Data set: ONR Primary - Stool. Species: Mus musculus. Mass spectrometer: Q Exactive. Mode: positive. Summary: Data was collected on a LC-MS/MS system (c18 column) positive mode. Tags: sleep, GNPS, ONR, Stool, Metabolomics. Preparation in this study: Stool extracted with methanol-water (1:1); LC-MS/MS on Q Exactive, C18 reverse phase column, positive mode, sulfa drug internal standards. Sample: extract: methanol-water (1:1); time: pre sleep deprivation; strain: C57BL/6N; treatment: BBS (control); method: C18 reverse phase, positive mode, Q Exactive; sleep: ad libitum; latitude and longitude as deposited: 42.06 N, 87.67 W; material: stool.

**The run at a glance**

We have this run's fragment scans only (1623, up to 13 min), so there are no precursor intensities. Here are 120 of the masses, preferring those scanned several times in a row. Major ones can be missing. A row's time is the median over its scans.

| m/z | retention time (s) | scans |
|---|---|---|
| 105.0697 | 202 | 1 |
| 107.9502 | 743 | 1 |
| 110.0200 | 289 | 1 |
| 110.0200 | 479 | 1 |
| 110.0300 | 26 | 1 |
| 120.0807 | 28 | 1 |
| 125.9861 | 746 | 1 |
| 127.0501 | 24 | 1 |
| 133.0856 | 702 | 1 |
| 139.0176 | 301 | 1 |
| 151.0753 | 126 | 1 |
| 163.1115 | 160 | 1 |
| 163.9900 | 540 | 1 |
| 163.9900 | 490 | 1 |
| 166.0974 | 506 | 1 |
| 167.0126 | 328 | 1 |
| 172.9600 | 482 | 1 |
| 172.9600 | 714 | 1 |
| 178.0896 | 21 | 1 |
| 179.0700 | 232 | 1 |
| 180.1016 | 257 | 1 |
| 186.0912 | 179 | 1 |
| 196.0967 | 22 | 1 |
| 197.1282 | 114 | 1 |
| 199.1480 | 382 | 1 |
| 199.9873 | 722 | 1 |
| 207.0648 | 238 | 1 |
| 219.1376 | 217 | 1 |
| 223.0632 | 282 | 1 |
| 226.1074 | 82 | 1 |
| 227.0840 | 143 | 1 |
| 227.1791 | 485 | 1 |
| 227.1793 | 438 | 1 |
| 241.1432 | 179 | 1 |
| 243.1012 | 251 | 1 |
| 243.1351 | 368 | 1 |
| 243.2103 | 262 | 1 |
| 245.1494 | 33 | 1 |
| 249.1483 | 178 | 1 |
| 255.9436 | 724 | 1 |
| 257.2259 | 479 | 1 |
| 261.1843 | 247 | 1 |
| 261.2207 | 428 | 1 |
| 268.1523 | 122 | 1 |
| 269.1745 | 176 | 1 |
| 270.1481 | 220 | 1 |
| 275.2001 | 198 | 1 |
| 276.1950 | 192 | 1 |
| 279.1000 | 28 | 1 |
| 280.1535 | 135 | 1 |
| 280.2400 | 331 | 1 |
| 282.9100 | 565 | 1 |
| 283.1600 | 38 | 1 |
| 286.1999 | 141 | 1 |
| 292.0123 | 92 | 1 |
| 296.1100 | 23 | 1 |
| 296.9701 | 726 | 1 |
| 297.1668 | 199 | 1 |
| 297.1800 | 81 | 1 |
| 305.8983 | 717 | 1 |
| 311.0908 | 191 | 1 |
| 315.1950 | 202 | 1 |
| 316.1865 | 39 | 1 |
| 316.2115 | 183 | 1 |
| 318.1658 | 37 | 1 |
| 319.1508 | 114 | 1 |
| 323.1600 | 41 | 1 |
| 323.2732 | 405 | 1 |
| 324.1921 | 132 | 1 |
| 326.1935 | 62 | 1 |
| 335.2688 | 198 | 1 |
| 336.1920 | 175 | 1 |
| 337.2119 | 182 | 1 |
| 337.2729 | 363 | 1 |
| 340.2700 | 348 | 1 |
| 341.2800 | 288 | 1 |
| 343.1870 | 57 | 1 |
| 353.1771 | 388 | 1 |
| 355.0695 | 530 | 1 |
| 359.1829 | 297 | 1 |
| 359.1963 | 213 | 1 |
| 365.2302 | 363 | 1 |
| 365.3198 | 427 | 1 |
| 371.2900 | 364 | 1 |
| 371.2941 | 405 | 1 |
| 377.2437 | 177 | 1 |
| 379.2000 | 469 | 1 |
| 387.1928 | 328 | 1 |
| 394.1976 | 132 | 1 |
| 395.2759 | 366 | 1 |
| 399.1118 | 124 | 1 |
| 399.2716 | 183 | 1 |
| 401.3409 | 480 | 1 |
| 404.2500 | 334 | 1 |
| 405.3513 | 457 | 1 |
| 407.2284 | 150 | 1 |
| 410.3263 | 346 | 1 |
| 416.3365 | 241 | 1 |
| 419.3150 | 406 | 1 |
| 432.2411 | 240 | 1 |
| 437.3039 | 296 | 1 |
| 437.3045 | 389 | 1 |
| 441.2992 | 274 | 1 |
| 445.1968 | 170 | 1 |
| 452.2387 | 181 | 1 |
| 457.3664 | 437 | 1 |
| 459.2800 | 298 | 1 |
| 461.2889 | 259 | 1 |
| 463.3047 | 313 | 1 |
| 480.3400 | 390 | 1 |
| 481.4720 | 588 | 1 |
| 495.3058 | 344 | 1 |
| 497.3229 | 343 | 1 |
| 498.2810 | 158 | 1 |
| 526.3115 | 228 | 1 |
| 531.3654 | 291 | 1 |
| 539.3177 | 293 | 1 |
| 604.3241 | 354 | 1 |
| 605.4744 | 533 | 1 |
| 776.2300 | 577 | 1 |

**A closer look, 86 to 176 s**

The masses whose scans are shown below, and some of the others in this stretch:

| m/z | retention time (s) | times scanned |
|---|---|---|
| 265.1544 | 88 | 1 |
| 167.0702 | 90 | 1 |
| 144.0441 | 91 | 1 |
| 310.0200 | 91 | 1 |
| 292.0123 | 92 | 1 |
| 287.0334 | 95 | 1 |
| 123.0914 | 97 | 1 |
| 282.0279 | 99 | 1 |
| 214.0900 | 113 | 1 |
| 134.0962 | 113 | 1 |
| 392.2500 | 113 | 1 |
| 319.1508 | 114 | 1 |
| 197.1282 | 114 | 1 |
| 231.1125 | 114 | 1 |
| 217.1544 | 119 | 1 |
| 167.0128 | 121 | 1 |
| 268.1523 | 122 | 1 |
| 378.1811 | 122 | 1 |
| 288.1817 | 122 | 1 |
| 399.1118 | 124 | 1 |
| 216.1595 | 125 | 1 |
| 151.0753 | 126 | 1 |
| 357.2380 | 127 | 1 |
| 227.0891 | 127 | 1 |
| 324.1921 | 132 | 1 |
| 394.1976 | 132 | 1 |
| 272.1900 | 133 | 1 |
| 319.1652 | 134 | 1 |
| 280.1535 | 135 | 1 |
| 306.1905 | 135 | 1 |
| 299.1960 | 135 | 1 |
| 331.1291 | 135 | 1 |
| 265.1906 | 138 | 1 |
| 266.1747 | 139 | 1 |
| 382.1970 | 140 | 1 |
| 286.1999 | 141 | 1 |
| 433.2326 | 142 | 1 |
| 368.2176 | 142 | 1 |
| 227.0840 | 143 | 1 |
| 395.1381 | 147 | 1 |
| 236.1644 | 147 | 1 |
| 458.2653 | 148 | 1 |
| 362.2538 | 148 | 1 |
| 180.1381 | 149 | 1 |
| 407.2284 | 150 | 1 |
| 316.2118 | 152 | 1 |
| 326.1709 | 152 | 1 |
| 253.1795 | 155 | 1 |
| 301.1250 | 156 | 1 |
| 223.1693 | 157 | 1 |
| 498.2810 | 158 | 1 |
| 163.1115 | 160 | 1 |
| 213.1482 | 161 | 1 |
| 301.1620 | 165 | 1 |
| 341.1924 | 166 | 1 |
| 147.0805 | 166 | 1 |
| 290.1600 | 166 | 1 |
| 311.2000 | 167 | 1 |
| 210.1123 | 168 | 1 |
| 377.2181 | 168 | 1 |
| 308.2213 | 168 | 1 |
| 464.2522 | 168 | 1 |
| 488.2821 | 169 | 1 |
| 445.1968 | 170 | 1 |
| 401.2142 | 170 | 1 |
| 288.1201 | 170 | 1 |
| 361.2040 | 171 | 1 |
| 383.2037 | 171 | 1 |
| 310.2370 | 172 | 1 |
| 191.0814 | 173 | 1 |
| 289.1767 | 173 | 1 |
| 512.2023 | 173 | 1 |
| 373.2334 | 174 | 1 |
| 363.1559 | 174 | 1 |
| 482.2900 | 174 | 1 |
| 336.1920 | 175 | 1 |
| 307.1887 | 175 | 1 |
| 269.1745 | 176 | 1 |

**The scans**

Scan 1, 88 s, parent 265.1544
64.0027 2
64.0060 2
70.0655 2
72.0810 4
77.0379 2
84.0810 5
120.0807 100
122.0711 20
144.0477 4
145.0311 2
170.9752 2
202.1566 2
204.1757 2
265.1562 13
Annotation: Likely Phenylalanylvaline, CC(C)C(NC(=O)C(N)Cc1ccccc1)C(=O)O or a close isomer (C14H20N2O3, [M+H]+). Confidence 0.87. Likely class: Carboxylic acids and derivatives.
Fragment ions:
m/z 265.1562 C14H21N2O3+ precursor
m/z 120.0807 C8H10N+
m/z 84.0810 C5H10N+

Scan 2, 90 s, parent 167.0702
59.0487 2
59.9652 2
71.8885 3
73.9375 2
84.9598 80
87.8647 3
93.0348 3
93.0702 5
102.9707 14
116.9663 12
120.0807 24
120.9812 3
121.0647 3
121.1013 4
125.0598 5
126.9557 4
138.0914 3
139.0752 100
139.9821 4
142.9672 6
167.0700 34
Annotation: Losses from the precursor: CO to 139.0752. Low-mass fragments fit 125.0598 C7H9O2+.

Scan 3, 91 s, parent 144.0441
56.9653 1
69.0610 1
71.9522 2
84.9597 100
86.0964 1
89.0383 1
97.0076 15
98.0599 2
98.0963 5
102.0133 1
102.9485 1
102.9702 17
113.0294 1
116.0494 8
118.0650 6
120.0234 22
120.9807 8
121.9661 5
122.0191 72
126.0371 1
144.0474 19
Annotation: Ion formula probably C9H6NO+. A better scan would help confirm this. Some main peaks are unassigned, so the spectrum may be mixed.

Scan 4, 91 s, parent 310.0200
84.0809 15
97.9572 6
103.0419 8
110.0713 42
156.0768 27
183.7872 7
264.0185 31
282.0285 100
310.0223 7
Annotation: Low-mass fragments fit 84.0809 C5H10N+. Commonly read as 84.0809 (lysine or pipecolate immonium), though other structures fit.

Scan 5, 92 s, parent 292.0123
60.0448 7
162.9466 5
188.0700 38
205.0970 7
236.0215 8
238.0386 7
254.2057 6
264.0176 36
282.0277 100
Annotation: Losses from the precursor: CO to 264.0176. Low-mass fragments fit 60.0448 C2H6NO+.

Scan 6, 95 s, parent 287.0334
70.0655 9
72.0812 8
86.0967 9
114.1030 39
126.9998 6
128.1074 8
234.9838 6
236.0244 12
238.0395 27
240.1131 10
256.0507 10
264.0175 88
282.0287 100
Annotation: Low-mass fragments fit 86.0967 C5H12N+, 72.0812 C4H10N+, 70.0655 C4H8N+.

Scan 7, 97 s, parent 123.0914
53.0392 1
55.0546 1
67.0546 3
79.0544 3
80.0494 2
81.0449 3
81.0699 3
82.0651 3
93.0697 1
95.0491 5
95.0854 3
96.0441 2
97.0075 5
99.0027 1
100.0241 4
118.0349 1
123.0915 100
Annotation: Ion formula probably C7H11N2+.

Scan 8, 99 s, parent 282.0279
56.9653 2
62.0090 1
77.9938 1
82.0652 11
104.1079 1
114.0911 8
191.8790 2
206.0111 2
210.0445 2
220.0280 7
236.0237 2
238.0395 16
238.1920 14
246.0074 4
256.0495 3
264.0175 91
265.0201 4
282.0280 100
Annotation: Losses from the precursor: H2O to 264.0175, CO2 to 238.0395. Low-mass fragments fit 114.0911 C6H12NO+, 82.0652 C5H8N+. Tentative formulas, best first: C8H14NO6P2+ 0.18; C8H12NO8S+ 0.13.

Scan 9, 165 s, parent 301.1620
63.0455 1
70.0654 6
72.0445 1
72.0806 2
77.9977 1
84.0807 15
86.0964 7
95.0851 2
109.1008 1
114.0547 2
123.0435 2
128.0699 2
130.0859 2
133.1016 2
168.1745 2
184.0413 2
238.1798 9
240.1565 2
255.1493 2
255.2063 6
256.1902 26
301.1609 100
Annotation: Ion formula probably C11H21N6O4+. The call may need more than this one scan.

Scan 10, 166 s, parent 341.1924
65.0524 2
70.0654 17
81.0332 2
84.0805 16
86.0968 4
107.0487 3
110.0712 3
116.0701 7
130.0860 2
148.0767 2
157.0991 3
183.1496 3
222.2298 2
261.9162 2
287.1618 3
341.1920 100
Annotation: Losses from the precursor: 3 H2O to 287.1618. Low-mass fragments fit 130.0860 C6H12NO2+, 116.0701 C5H10NO2+, 110.0712 C5H8N3+, 86.0968 C5H12N+, 84.0805 C5H10N+, 81.0332 C5H5O+, 70.0654 C4H8N+. Commonly read as 110.0712 (histidine immonium), 86.0968 (leucine or isoleucine immonium), 84.0805 (lysine or pipecolate immonium), though other structures fit. Tentative formulas, best first: C14H25N6O4+ 0.35.

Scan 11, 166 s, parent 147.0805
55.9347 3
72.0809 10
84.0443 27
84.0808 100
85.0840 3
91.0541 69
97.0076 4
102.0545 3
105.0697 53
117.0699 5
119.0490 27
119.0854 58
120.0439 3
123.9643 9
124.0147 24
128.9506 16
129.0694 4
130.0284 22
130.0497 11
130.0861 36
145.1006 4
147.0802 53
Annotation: Losses from the precursor: CO to 119.0854, C2H4 to 119.0490, C2H2O to 105.0697. Low-mass fragments fit 119.0854 C9H11+, 105.0697 C8H9+, 91.0541 C7H7+, 84.0808 C5H10N+, 72.0809 C4H10N+. Commonly read as 91.0541 (benzyl or tropylium), 84.0808 (lysine or pipecolate immonium), though other structures fit.

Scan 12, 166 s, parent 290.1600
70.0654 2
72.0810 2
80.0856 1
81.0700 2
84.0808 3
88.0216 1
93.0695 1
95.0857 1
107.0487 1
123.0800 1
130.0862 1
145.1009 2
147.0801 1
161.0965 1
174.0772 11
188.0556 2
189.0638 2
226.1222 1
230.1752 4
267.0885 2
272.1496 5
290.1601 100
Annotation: Ion formula probably C14H20N5O2+. A better scan would help confirm this. Confidence 0.77.
Fragment ions:
m/z 290.1601 C14H20N5O2+ precursor
m/z 272.1496 C14H18N5O+ loss of H2O
m/z 189.0638 C8H7N5O+•
m/z 188.0556 C8H6N5O+
m/z 174.0772 C8H8N5+
m/z 161.0965 C11H13O+
m/z 147.0801 C10H11O+
m/z 145.1009 C11H13+
m/z 130.0862 C6H12NO2+
m/z 123.0800 C8H11O+
m/z 107.0487 C7H7O+
m/z 95.0857 C7H11+
m/z 93.0695 C7H9+
m/z 84.0808 C5H10N+
m/z 81.0700 C6H9+
m/z 72.0810 C4H10N+
m/z 70.0654 C4H8N+

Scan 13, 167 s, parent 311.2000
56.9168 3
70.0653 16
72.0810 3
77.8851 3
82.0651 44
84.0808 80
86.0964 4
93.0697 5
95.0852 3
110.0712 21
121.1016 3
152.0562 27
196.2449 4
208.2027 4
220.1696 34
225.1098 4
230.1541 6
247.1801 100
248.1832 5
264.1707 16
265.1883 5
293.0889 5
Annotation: Low-mass fragments fit 110.0712 C5H8N3+, 84.0808 C5H10N+, 82.0651 C5H8N+, 70.0653 C4H8N+. Commonly read as 110.0712 (histidine immonium), 84.0808 (lysine or pipecolate immonium), 70.0653 (proline immonium), though other structures fit.

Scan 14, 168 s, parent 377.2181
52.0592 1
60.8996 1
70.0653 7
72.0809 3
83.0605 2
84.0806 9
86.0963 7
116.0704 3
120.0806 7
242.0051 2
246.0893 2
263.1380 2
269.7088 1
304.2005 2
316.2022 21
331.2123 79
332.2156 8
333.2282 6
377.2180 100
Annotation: Losses from the precursor: CH2O2 to 331.2123. Tentative formulas, best first: C19H29N4O4+ 0.89. If right, neutral C19H28N4O4, [M+H]+. Assuming C19H29N4O4+: fragment formulas: 333.2282 C18H29N4O2+, 331.2123 C18H27N4O2+, 316.2022 C18H26N3O2+, 120.0806 C8H10N+, 116.0704 C5H10NO2+, 86.0963 C5H12N+, 84.0806 C5H10N+, 70.0653 C4H8N+.

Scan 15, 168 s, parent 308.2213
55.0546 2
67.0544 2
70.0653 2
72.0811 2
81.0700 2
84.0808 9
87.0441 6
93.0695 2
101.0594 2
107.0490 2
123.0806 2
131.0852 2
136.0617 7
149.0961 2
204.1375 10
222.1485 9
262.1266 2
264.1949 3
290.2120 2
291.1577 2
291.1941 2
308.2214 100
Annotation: Ion formula C18H30NO3+; adduct and structure open. A better scan would help confirm this. Confidence 0.98.
Fragment ions:
m/z 308.2214 C18H30NO3+ precursor
m/z 291.1941 C18H27O3+ loss of NH3
m/z 290.2120 C18H28NO2+ loss of H2O
m/z 264.1949 C16H26NO2+ loss of C2H4O
m/z 222.1485 C13H20NO2+ loss of C5H10O
m/z 204.1375 C13H18NO+
m/z 149.0961 C10H13O+
m/z 131.0852 C10H11+
m/z 123.0806 C8H11O+
m/z 107.0490 C7H7O+
m/z 101.0594 C5H9O2+
m/z 93.0695 C7H9+
m/z 87.0441 C4H7O2+
m/z 84.0808 C5H10N+
m/z 81.0700 C6H9+
m/z 72.0811 C4H10N+
m/z 70.0653 C4H8N+
m/z 67.0544 C5H7+
m/z 55.0546 C4H7+

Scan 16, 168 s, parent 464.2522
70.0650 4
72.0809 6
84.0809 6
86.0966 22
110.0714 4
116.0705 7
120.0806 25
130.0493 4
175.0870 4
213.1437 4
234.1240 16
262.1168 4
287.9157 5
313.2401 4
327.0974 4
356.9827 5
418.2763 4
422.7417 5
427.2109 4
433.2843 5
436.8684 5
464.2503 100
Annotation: C22H34N5O6+; most likely C22H33N5O6 as [M+H]+. No structure assigned. A better scan would help confirm this. Confidence 0.71.
Chance of each structure for C22H33N5O6 [M+H]+:
0.08 CC(C)CC(NC(=O)C(Cc1ccccc1)NC(=O)C(N)CC(N)=O)C(=O)NC(C)C(=O)O (in silico)
0.04 CCC(C)C(NC(=O)C(Cc1ccccc1)NC(=O)C(N)CC(N)=O)C(=O)NC(C)C(=O)O (in silico)
0.88 none of these
Fragment ions:
m/z 464.2503 C22H34N5O6+ precursor
m/z 234.1240 C12H16N3O2+
m/z 175.0870 C10H11N2O+
m/z 130.0493 C5H8NO3+
m/z 120.0806 C8H10N+
m/z 116.0705 C5H10NO2+
m/z 110.0714 C5H8N3+
m/z 86.0966 C5H12N+
m/z 84.0809 C5H10N+
m/z 72.0809 C4H10N+
m/z 70.0650 C4H8N+

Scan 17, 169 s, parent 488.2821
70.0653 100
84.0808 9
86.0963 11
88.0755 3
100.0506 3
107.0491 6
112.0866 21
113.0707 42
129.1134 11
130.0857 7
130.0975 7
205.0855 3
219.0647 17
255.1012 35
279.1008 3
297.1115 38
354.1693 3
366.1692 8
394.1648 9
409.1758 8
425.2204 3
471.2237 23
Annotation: Low-mass fragments fit 130.0975 C5H12N3O+, 129.1134 C5H13N4+, 113.0707 C5H9N2O+, 112.0866 C5H10N3+, 107.0491 C7H7O+, 86.0963 C5H12N+, 84.0808 C5H10N+, 70.0653 C4H8N+. Commonly read as 70.0653 (proline immonium), though other structures fit.

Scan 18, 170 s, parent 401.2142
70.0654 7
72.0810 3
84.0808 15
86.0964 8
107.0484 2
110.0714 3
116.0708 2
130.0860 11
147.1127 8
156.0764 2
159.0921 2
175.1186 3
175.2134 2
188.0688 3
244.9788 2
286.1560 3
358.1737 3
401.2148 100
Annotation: Low-mass fragments fit 159.0921 C10H11N2+, 156.0764 C6H10N3O2+, 147.1127 C6H15N2O2+, 130.0860 C6H12NO2+, 116.0708 C5H10NO2+, 110.0714 C5H8N3+, 86.0964 C5H12N+, 84.0808 C5H10N+, 72.0810 C4H10N+, 70.0654 C4H8N+. Commonly read as 110.0714 (histidine immonium), 86.0964 (leucine or isoleucine immonium), 84.0808 (lysine or pipecolate immonium), though other structures fit. Tentative formulas, best first: C16H29N6O6+ 0.08.

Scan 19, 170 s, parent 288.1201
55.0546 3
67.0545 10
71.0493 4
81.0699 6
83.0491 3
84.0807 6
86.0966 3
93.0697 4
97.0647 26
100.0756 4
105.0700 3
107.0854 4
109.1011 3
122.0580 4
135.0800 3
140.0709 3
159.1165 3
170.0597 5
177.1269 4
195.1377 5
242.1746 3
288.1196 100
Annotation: Ion formula probably C14H19NNaO4+. A better scan would help confirm this. Confidence 0.73.
Chance of each structure for C14H19NO4 [M+Na]+:
0.18 (4-nitrophenyl) octanoate, CCCCCCCC(=O)Oc1ccc([N+](=O)[O-])cc1
0.04 CNC(=O)CC(C(=O)O)c1ccc(OC(C)C)cc1
0.78 none of these
Fragment ions:
m/z 288.1196 C14H19NNaO4+ precursor
m/z 195.1377 C12H19O2+ loss of C2NNaO2
m/z 177.1269 C12H17O+
m/z 170.0597 C11H8NO+
m/z 159.1165 C12H15+
m/z 140.0709 C7H10NO2+
m/z 135.0800 C9H11O+
m/z 122.0580 C5H9NNaO+
m/z 109.1011 C8H13+
m/z 107.0854 C8H11+
m/z 105.0700 C8H9+
m/z 100.0756 C5H10NO+
m/z 97.0647 C6H9O+
m/z 93.0697 C7H9+
m/z 86.0966 C5H12N+
m/z 84.0807 C5H10N+
m/z 83.0491 C5H7O+
m/z 81.0699 C6H9+
m/z 71.0493 C4H7O+
m/z 67.0545 C5H7+
m/z 55.0546 C4H7+

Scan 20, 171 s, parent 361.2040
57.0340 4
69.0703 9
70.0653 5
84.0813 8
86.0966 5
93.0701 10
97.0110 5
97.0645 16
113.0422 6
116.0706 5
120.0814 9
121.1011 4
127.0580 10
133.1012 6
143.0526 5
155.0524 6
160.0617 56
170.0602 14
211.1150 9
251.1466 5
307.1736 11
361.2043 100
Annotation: Losses from the precursor: 3 H2O to 307.1736. Low-mass fragments fit 160.0617 C7H6N5+, 133.1012 C10H13+, 121.1011 C9H13+, 120.0814 C8H10N+, 116.0706 C5H10NO2+, 97.0645 C6H9O+, 93.0701 C7H9+, 86.0966 C5H12N+, 84.0813 C5H10N+, 70.0653 C4H8N+, 69.0703 C5H9+, 57.0340 C3H5O+. Commonly read as 120.0814 (phenylalanine immonium), though other structures fit.

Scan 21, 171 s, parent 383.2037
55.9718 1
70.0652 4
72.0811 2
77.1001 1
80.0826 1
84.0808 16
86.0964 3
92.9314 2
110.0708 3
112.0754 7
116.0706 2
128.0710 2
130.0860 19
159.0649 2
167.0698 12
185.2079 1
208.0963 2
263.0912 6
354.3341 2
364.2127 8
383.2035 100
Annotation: Low-mass fragments fit 130.0860 C6H12NO2+, 128.0710 C6H10NO2+, 116.0706 C5H10NO2+, 112.0754 C6H10NO+, 110.0708 C5H8N3+, 86.0964 C5H12N+, 84.0808 C5H10N+, 72.0811 C4H10N+, 70.0652 C4H8N+. Commonly read as 110.0708 (histidine immonium), 86.0964 (leucine or isoleucine immonium), 84.0808 (lysine or pipecolate immonium), though other structures fit.

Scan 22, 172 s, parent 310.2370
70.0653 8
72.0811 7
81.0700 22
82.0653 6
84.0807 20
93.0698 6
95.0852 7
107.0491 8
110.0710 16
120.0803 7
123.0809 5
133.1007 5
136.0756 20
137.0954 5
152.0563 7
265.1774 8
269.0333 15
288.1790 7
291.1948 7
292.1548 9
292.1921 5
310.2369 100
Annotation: Ion formula probably C18H32NO3+. Confidence 0.86.
Fragment ions:
m/z 310.2369 C18H32NO3+ precursor
m/z 137.0954 C9H13O+
m/z 136.0756 C8H10NO+
m/z 133.1007 C10H13+
m/z 123.0809 C8H11O+
m/z 120.0803 C8H10N+
m/z 107.0491 C7H7O+
m/z 95.0852 C7H11+
m/z 93.0698 C7H9+
m/z 84.0807 C5H10N+
m/z 82.0653 C5H8N+
m/z 81.0700 C6H9+
m/z 72.0811 C4H10N+
m/z 70.0653 C4H8N+

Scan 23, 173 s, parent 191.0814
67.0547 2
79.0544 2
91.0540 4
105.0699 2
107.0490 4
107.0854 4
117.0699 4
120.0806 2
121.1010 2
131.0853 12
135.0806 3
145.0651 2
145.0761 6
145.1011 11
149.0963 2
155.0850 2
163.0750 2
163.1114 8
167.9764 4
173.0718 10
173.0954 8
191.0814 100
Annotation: Ion formula C10H11N2O2+; adduct and structure open. Possibly formed in the source.

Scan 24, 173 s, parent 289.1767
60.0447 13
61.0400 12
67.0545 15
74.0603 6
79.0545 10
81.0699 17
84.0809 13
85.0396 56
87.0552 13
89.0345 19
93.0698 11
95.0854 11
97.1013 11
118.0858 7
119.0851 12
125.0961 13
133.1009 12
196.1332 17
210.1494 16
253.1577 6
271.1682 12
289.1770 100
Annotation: Low-mass fragments fit 133.1009 C10H13+, 125.0961 C8H13O+, 119.0851 C9H11+, 118.0858 C5H12NO2+, 97.1013 C7H13+, 95.0854 C7H11+, 93.0698 C7H9+, 87.0552 C3H7N2O+, 85.0396 C3H5N2O+, 84.0809 C5H10N+, 81.0699 C6H9+, 79.0545 C6H7+, 74.0603 C3H8NO+, 67.0545 C5H7+, 60.0447 C2H6NO+. Commonly read as 84.0809 (lysine or pipecolate immonium), though other structures fit.

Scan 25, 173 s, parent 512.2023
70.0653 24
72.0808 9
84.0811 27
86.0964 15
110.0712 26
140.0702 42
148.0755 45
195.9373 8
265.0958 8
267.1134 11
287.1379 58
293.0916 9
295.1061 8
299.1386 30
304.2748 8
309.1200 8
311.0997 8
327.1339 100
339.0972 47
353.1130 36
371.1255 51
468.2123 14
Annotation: Ion formula probably C26H30N3O8+. Confidence 0.75.
Fragment ions:
m/z 468.2123 C25H30N3O6+ loss of CO2
m/z 353.1130 C19H17N2O5+
m/z 339.0972 C18H15N2O5+
m/z 327.1339 C18H19N2O4+
m/z 299.1386 C17H19N2O3+
m/z 293.0916 C17H13N2O3+
m/z 287.1379 C16H19N2O3+
m/z 267.1134 C16H15N2O2+
m/z 265.0958 C16H13N2O2+
m/z 148.0755 C9H10NO+
m/z 140.0702 C7H10NO2+
m/z 110.0712 C5H8N3+
m/z 86.0964 C5H12N+
m/z 84.0811 C5H10N+
m/z 72.0808 C4H10N+
m/z 70.0653 C4H8N+

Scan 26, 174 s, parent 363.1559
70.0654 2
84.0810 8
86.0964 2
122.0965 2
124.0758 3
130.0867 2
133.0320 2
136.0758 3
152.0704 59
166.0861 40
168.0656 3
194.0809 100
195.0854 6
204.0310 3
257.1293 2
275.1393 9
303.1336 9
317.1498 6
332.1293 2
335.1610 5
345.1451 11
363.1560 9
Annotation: Ion formula probably C18H23N2O6+. Confidence 0.50.
Fragment ions:
m/z 363.1560 C18H23N2O6+ precursor
m/z 345.1451 C18H21N2O5+ loss of H2O
m/z 335.1610 C17H23N2O5+ loss of CO
m/z 317.1498 C17H21N2O4+ loss of CH2O2
m/z 303.1336 C16H19N2O4+ loss of C2H4O2
m/z 275.1393 C15H19N2O3+ loss of C3H4O3
m/z 194.0809 C10H12NO3+
m/z 166.0861 C9H12NO2+
m/z 152.0704 C8H10NO2+
m/z 84.0810 C5H10N+

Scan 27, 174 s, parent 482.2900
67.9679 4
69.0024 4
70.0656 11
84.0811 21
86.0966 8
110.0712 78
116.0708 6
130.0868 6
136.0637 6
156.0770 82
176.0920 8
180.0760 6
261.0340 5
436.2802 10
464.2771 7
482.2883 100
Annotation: Low-mass fragments fit 130.0868 C6H12NO2+, 116.0708 C5H10NO2+, 110.0712 C5H8N3+, 86.0966 C5H12N+, 84.0811 C5H10N+, 70.0656 C4H8N+. Commonly read as 110.0712 (histidine immonium), 84.0811 (lysine or pipecolate immonium), though other structures fit.

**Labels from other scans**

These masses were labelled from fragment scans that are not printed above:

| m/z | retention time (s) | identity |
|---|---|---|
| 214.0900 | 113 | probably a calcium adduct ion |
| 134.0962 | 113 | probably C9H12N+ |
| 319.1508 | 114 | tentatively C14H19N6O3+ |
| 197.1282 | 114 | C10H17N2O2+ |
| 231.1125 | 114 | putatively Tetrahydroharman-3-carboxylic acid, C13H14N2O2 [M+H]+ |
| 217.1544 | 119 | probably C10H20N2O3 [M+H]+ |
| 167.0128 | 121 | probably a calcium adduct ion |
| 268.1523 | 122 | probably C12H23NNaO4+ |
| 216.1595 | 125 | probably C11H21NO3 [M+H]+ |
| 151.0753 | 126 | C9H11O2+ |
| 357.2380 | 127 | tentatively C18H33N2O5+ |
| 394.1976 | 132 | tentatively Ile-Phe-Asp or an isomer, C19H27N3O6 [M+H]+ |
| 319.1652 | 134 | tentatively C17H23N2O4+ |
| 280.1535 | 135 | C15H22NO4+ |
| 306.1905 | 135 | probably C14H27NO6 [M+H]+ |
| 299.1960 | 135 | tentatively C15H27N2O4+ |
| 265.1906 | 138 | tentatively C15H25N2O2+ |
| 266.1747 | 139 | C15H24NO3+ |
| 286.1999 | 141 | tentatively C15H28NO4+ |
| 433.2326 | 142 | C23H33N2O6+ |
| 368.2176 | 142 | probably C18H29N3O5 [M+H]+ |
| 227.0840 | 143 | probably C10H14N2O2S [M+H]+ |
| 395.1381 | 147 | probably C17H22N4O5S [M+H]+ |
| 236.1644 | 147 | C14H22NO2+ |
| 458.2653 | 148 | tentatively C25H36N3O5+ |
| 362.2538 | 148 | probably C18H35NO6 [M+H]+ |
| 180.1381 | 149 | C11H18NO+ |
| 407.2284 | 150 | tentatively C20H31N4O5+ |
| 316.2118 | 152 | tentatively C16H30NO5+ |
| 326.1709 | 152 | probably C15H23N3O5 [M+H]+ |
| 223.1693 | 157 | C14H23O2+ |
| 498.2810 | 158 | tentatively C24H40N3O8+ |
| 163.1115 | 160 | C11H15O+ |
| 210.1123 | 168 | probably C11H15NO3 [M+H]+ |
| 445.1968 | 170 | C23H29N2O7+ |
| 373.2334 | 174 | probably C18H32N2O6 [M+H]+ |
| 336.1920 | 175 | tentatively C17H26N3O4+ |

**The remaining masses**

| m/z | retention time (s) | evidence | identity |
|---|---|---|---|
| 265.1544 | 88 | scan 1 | likely Phenylalanylvaline or an isomer, C14H20N2O3 [M+H]+ |
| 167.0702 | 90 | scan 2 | unlabelled |
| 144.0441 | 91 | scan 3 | tentatively C9H6NO+ (the spectrum may be mixed) |
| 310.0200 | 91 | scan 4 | unlabelled |
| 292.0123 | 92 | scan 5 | unlabelled |
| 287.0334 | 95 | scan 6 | unlabelled |
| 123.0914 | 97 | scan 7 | tentatively C7H11N2+ |
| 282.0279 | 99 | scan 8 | unlabelled |
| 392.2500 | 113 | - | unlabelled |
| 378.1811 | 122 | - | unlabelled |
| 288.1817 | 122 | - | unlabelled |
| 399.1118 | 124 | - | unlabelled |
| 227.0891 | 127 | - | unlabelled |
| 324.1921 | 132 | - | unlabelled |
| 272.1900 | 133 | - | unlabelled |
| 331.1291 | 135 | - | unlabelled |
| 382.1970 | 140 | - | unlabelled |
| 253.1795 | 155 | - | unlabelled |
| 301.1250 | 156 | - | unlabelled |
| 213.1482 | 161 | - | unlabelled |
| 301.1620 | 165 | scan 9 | tentatively C11H21N6O4+ |
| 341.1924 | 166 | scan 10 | unlabelled |
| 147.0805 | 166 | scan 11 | unlabelled |
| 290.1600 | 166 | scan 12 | tentatively C14H20N5O2+ |
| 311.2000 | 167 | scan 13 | unlabelled |
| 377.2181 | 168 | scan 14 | unlabelled |
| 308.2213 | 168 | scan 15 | probably C18H30NO3+ |
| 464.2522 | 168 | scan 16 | probably C22H33N5O6 [M+H]+ |
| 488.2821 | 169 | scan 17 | unlabelled |
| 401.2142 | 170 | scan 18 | unlabelled |
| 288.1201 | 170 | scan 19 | tentatively C14H19NNaO4+ |
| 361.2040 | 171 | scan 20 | unlabelled |
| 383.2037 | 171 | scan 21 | unlabelled |
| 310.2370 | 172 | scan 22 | tentatively C18H32NO3+ |
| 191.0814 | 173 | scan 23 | probably C10H11N2O2+ |
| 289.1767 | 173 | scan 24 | unlabelled |
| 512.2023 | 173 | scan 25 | tentatively C26H30N3O8+ |
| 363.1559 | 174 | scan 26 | tentatively C18H23N2O6+ |
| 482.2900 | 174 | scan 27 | unlabelled |
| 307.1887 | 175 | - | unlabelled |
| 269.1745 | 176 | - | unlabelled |